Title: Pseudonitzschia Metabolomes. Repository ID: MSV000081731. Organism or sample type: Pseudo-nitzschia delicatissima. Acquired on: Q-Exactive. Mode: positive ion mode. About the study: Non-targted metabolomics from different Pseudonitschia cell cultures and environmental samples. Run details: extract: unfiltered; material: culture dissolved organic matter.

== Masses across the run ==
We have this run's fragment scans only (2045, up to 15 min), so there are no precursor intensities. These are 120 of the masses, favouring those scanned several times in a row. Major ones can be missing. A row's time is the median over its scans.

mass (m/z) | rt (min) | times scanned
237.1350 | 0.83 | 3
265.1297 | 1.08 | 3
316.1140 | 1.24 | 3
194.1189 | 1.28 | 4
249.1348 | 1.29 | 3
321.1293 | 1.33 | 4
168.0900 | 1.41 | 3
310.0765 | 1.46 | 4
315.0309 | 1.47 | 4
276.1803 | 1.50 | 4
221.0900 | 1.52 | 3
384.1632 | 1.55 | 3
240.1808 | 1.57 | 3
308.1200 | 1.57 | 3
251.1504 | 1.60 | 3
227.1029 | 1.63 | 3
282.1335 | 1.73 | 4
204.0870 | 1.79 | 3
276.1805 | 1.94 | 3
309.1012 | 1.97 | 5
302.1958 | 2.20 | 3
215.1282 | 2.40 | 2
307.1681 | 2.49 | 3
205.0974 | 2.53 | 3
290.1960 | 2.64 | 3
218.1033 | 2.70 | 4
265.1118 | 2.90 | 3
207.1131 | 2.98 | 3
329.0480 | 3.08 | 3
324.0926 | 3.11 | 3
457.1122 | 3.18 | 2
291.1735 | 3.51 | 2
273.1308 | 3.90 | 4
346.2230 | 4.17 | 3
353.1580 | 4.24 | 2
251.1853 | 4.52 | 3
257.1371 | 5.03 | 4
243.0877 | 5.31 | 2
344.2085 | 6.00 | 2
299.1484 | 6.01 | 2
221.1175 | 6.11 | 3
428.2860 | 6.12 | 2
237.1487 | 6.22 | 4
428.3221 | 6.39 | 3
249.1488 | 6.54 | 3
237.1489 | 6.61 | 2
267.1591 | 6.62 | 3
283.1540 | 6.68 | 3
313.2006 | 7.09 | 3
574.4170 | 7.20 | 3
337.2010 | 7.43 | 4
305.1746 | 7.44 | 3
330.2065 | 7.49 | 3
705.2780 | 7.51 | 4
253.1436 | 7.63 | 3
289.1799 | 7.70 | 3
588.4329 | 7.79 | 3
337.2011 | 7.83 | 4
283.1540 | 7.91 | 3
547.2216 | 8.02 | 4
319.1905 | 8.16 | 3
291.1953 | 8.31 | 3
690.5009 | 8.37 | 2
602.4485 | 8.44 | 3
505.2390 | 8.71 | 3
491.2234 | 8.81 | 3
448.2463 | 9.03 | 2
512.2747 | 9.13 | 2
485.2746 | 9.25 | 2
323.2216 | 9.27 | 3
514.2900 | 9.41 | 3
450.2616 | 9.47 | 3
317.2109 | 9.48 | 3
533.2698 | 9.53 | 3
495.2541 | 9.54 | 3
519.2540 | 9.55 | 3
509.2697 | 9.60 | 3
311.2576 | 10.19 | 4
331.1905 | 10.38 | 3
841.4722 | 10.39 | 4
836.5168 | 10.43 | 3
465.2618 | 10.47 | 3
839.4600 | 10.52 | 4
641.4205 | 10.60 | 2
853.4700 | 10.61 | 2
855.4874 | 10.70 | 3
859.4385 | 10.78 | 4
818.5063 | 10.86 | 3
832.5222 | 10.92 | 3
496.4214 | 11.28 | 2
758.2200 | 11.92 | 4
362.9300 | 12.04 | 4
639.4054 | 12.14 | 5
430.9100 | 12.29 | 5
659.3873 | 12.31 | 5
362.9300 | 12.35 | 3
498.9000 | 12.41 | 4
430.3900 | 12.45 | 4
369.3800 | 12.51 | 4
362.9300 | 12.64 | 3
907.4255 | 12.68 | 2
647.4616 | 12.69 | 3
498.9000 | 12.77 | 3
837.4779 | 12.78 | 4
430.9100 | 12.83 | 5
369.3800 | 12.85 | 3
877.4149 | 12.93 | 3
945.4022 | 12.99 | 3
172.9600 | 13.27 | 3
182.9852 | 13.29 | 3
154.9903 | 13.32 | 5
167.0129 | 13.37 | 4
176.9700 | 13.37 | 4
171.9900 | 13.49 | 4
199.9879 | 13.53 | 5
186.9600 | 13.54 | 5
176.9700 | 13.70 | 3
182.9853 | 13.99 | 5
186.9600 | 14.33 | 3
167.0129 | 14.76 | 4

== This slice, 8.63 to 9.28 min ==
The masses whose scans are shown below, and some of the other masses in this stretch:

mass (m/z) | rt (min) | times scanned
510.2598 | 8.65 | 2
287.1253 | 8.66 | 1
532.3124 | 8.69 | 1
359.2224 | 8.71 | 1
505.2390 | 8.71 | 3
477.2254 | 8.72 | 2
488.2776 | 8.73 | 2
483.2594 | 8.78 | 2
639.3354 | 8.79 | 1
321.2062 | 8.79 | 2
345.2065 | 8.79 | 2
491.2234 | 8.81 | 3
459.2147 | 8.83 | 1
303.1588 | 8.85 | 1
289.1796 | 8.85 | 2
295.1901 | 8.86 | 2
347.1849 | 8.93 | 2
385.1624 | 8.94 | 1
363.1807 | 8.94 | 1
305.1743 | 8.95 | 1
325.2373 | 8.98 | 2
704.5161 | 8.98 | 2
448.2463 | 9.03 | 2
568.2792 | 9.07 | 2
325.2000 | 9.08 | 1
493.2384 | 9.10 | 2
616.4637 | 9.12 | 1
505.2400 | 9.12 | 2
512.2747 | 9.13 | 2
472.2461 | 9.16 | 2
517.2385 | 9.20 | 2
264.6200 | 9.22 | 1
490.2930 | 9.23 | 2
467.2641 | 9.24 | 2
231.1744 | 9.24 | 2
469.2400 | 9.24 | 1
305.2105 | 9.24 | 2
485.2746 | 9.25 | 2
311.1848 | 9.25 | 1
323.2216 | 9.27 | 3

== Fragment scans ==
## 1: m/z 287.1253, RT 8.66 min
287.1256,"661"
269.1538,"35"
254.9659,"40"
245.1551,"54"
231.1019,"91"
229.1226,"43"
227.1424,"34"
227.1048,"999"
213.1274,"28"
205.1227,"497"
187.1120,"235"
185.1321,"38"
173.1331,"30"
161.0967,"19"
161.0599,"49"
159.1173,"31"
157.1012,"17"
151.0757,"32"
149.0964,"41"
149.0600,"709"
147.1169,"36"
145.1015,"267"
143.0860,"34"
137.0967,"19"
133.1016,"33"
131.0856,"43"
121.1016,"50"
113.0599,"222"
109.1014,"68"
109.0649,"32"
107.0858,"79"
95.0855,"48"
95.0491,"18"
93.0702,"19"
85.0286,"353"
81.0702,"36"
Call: Composition C15H20NaO4+; not identified further. This ion alone may not settle the call. Confidence 0.93.

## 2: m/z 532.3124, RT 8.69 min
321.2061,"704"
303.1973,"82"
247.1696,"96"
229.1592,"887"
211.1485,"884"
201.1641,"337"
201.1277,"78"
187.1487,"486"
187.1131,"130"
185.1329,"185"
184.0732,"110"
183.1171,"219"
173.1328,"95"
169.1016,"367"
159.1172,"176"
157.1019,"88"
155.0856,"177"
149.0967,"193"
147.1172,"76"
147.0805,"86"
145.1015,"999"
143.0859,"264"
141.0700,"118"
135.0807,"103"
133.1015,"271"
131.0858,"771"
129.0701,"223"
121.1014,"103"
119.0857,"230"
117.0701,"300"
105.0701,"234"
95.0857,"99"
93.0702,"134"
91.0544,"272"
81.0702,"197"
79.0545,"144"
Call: Ion C26H46NO10+, likely [M+NH4]+ of C26H42O10; structure open. Confidence 0.96.

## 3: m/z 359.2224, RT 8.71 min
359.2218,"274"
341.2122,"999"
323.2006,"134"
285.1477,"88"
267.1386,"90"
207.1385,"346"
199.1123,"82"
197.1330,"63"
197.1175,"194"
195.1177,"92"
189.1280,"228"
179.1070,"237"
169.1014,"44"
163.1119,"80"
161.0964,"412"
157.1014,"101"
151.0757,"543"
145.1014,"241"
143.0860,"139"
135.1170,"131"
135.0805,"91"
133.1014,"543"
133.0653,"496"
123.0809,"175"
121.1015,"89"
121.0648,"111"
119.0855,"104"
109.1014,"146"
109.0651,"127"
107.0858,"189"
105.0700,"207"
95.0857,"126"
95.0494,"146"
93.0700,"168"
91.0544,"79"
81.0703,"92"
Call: Composition C22H31O4+; not identified further. Confidence 1.00.

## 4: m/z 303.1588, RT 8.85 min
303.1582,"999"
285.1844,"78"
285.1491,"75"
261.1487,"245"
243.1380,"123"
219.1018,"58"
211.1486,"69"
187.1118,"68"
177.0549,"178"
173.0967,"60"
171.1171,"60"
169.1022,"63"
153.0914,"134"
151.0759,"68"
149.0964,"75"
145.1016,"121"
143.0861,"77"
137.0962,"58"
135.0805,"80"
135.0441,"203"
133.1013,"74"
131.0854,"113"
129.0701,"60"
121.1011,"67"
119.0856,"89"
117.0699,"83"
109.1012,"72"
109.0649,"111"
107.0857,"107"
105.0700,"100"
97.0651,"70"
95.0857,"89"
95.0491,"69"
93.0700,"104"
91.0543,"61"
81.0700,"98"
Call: Best ion formula, uncertain: C18H23O4+. Confidence 0.79.

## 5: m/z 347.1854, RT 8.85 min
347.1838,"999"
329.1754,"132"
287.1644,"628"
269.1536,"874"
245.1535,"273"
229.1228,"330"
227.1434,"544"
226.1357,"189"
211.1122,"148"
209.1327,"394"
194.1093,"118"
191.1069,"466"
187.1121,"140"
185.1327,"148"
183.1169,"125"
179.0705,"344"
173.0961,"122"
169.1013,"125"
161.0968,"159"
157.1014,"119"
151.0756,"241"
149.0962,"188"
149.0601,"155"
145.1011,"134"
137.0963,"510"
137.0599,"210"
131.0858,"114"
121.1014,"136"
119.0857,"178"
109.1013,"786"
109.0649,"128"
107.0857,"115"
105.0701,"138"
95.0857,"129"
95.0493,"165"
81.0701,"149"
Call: Composition C20H27O5+; not identified further. Confidence 1.00.

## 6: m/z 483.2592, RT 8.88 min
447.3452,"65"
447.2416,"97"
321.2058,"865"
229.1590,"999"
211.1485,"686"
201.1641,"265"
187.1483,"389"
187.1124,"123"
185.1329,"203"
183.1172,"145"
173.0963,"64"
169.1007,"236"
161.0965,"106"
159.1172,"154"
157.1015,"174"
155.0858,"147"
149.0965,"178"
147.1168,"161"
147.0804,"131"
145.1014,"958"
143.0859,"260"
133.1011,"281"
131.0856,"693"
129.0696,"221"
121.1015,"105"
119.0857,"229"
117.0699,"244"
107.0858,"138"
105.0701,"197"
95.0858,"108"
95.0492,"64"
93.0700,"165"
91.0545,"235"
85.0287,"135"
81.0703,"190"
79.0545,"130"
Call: Composition C25H39O9+; not identified further. Confidence 0.98.

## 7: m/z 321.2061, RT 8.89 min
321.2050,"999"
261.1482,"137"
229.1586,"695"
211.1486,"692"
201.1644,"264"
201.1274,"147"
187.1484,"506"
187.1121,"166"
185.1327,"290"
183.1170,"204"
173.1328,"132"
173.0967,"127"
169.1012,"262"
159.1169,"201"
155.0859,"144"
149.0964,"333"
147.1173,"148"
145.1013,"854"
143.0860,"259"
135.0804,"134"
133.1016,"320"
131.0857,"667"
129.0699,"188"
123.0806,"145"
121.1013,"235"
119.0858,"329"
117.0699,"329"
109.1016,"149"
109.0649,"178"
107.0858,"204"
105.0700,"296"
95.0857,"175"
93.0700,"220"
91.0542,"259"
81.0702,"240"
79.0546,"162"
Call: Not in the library, but it fragments like Verrucarol (CC1=CC2OC3CC(O)C(C)(C2(CO)CC1)C31CO1) offset by +54.0470 = +C4H6. Formula C19H28O4, [M+H]+. The scaffold is a hypothesis.

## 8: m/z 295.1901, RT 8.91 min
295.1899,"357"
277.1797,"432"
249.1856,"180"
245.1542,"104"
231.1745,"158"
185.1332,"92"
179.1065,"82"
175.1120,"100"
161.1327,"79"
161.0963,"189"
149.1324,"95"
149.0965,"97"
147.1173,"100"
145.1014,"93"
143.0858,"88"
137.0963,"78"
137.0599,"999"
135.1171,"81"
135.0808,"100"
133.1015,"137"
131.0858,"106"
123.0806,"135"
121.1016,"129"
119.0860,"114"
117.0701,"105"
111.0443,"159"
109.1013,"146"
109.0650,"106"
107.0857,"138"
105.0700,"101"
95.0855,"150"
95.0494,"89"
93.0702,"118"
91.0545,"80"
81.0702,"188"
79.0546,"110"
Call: Ion C17H27O4+, likely [M+H]+ of C17H26O4; structure open. Confidence 0.77.

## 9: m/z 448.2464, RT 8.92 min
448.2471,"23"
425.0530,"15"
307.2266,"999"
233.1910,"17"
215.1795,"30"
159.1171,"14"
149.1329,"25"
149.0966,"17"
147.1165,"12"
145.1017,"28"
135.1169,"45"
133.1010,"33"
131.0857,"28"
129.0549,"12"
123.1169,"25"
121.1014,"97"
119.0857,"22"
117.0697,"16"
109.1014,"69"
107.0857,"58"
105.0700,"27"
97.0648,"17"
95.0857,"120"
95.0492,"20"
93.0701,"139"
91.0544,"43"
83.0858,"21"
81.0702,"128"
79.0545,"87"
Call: lysophosphatidylethanolamine; LPE 16:3; C21H38NO7P; [M+H]+. The chain is known only by its carbons and double bonds.

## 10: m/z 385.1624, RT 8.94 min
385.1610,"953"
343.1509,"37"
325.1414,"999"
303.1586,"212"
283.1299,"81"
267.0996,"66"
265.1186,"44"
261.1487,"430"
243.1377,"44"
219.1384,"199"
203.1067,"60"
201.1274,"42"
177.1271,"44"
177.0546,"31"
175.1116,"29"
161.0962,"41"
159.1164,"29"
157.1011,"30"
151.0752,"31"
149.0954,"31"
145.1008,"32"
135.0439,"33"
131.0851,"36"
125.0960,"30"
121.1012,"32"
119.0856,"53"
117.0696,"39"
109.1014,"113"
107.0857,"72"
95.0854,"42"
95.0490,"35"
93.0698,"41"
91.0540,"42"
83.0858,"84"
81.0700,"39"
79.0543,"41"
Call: Ion C20H26NaO6+, likely [M+Na]+ of C20H26O6; structure open. Confidence 0.93.

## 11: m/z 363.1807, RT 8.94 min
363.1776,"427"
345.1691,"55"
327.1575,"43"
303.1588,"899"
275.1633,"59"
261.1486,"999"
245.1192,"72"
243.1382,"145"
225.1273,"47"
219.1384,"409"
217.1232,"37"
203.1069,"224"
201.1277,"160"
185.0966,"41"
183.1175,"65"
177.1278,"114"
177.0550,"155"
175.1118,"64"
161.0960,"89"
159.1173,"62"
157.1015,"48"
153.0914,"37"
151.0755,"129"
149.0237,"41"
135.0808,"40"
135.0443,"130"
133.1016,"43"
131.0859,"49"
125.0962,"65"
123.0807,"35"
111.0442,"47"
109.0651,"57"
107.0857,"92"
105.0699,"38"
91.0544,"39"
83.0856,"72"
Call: Elutes with scan 10, and the two masses fit one molecule, C20H26O6, as [M+Na]+ there and [M+H]+ here. The ion is then C20H27O6+.

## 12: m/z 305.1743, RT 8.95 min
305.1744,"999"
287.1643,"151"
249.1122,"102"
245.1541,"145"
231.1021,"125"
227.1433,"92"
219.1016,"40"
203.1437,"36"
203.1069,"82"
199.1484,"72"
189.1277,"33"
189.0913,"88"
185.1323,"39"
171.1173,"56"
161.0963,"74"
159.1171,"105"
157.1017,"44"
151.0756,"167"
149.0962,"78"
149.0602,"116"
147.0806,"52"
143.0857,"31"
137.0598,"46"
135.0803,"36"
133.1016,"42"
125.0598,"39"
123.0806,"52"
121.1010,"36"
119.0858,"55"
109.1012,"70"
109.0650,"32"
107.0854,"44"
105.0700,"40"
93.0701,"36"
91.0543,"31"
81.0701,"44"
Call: Composition C18H25O4+; not identified further. Confidence 1.00.

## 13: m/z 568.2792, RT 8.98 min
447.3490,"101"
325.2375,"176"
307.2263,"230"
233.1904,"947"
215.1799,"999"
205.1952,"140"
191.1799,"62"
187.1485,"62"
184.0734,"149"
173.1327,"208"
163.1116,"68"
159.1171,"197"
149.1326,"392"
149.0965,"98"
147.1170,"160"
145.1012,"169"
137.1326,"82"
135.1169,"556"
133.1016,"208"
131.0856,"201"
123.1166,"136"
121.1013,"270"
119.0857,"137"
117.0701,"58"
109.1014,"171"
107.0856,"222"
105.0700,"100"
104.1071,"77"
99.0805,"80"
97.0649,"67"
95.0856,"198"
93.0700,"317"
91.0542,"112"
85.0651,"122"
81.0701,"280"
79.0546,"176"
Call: Tentatively the lipid SQMG 16:3 (C25H42O11S, [M+NH4]+). Confidence 0.73.

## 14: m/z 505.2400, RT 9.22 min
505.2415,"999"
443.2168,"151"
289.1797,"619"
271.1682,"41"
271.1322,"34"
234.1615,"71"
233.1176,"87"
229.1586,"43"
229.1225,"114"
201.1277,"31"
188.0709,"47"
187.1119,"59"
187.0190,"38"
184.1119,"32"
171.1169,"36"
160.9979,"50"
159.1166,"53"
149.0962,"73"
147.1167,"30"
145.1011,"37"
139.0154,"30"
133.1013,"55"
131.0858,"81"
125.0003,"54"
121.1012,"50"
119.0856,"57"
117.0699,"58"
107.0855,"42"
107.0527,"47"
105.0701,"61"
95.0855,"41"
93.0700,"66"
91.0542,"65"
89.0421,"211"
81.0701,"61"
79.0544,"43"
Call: Best ion formula, uncertain: C25H38NaO9+. This ion alone may not settle the call. Confidence 0.84.

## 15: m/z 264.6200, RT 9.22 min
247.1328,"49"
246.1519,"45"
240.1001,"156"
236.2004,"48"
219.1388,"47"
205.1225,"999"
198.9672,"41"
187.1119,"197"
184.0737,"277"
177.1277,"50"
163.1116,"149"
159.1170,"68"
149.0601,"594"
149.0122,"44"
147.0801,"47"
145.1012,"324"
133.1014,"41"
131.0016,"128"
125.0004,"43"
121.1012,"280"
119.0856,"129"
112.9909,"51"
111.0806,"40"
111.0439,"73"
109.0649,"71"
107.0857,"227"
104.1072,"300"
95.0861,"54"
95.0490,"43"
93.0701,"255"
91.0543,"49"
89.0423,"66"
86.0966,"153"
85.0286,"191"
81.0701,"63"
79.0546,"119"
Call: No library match. No confident formula.

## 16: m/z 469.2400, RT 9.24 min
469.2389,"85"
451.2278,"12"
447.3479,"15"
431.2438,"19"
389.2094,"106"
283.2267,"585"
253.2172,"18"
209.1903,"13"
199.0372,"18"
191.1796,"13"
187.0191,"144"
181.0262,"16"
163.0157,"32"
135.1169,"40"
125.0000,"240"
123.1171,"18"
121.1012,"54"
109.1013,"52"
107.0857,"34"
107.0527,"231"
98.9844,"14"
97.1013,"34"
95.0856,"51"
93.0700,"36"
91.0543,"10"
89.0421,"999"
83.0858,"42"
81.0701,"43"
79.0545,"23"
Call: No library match. No confident formula. Small ions: 121.1012 C9H13+, 109.1013 C8H13+, 95.0856 C7H11+.

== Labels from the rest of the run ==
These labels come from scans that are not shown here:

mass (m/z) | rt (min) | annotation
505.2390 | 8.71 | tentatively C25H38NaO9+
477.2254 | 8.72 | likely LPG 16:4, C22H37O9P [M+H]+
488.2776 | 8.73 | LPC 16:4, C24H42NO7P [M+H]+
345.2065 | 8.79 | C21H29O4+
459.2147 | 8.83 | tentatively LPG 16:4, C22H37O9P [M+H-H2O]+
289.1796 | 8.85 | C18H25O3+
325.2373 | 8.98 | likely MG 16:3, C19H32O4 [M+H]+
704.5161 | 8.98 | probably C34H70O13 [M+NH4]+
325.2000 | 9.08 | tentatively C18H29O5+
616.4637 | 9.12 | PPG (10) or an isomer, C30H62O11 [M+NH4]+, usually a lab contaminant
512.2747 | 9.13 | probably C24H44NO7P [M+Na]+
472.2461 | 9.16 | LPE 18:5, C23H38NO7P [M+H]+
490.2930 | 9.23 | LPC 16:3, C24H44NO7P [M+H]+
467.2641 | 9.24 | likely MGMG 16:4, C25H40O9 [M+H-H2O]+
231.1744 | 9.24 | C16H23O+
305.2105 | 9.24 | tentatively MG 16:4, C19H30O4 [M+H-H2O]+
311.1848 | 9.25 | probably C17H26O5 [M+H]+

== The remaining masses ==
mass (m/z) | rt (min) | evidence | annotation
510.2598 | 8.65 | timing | probably [M+Na]+ of the molecule that gives 488.2776 (LPC 16:4)
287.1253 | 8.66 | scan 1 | probably C15H20NaO4+
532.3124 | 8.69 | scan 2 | probably C26H42O10 [M+NH4]+
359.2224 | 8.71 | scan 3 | C22H31O4+
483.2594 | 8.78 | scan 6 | C25H39O9+
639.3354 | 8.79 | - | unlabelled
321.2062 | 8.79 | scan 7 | probably C19H28O4 [M+H]+
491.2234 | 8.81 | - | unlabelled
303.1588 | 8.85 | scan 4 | tentatively C18H23O4+
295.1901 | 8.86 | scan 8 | probably C17H26O4 [M+H]+
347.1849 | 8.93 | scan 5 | C20H27O5+
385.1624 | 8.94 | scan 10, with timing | probably [M+Na]+ of the molecule that gives 363.1807 (C20H26O6)
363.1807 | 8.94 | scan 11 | probably C20H26O6 [M+H]+
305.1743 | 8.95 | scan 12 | C18H25O4+
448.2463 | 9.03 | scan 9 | LPE 16:3, C21H38NO7P [M+H]+
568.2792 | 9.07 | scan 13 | tentatively SQMG 16:3, C25H42O11S [M+NH4]+
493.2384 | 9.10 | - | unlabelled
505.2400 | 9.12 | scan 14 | tentatively C25H38NaO9+
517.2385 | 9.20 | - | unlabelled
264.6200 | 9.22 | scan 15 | unlabelled
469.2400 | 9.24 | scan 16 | unlabelled
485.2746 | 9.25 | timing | probably [M+H]+ of the molecule that gives 467.2641 (likely MGMG 16:4)
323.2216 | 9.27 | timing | probably [M+H]+ of the molecule that gives 305.2105 (tentatively MG 16:4)

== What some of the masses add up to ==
- At 8.73 min, 2 masses probably come from one molecule, LPC 16:4 (C24H42NO7P): 488.2776 [M+H]+ and 510.2598 [M+Na]+.
- At 8.94 min, 2 masses probably come from one molecule, C20H26O6: 363.1807 [M+H]+ and 385.1624 [M+Na]+.
- At 9.24 min, 2 masses probably come from one molecule, likely MGMG 16:4 (C25H40O9): 467.2641 [M+H-H2O]+ and 485.2746 [M+H]+.
- At 9.24 min, 2 masses probably come from one molecule, tentatively MG 16:4 (C19H30O4): 305.2105 [M+H-H2O]+ and 323.2216 [M+H]+.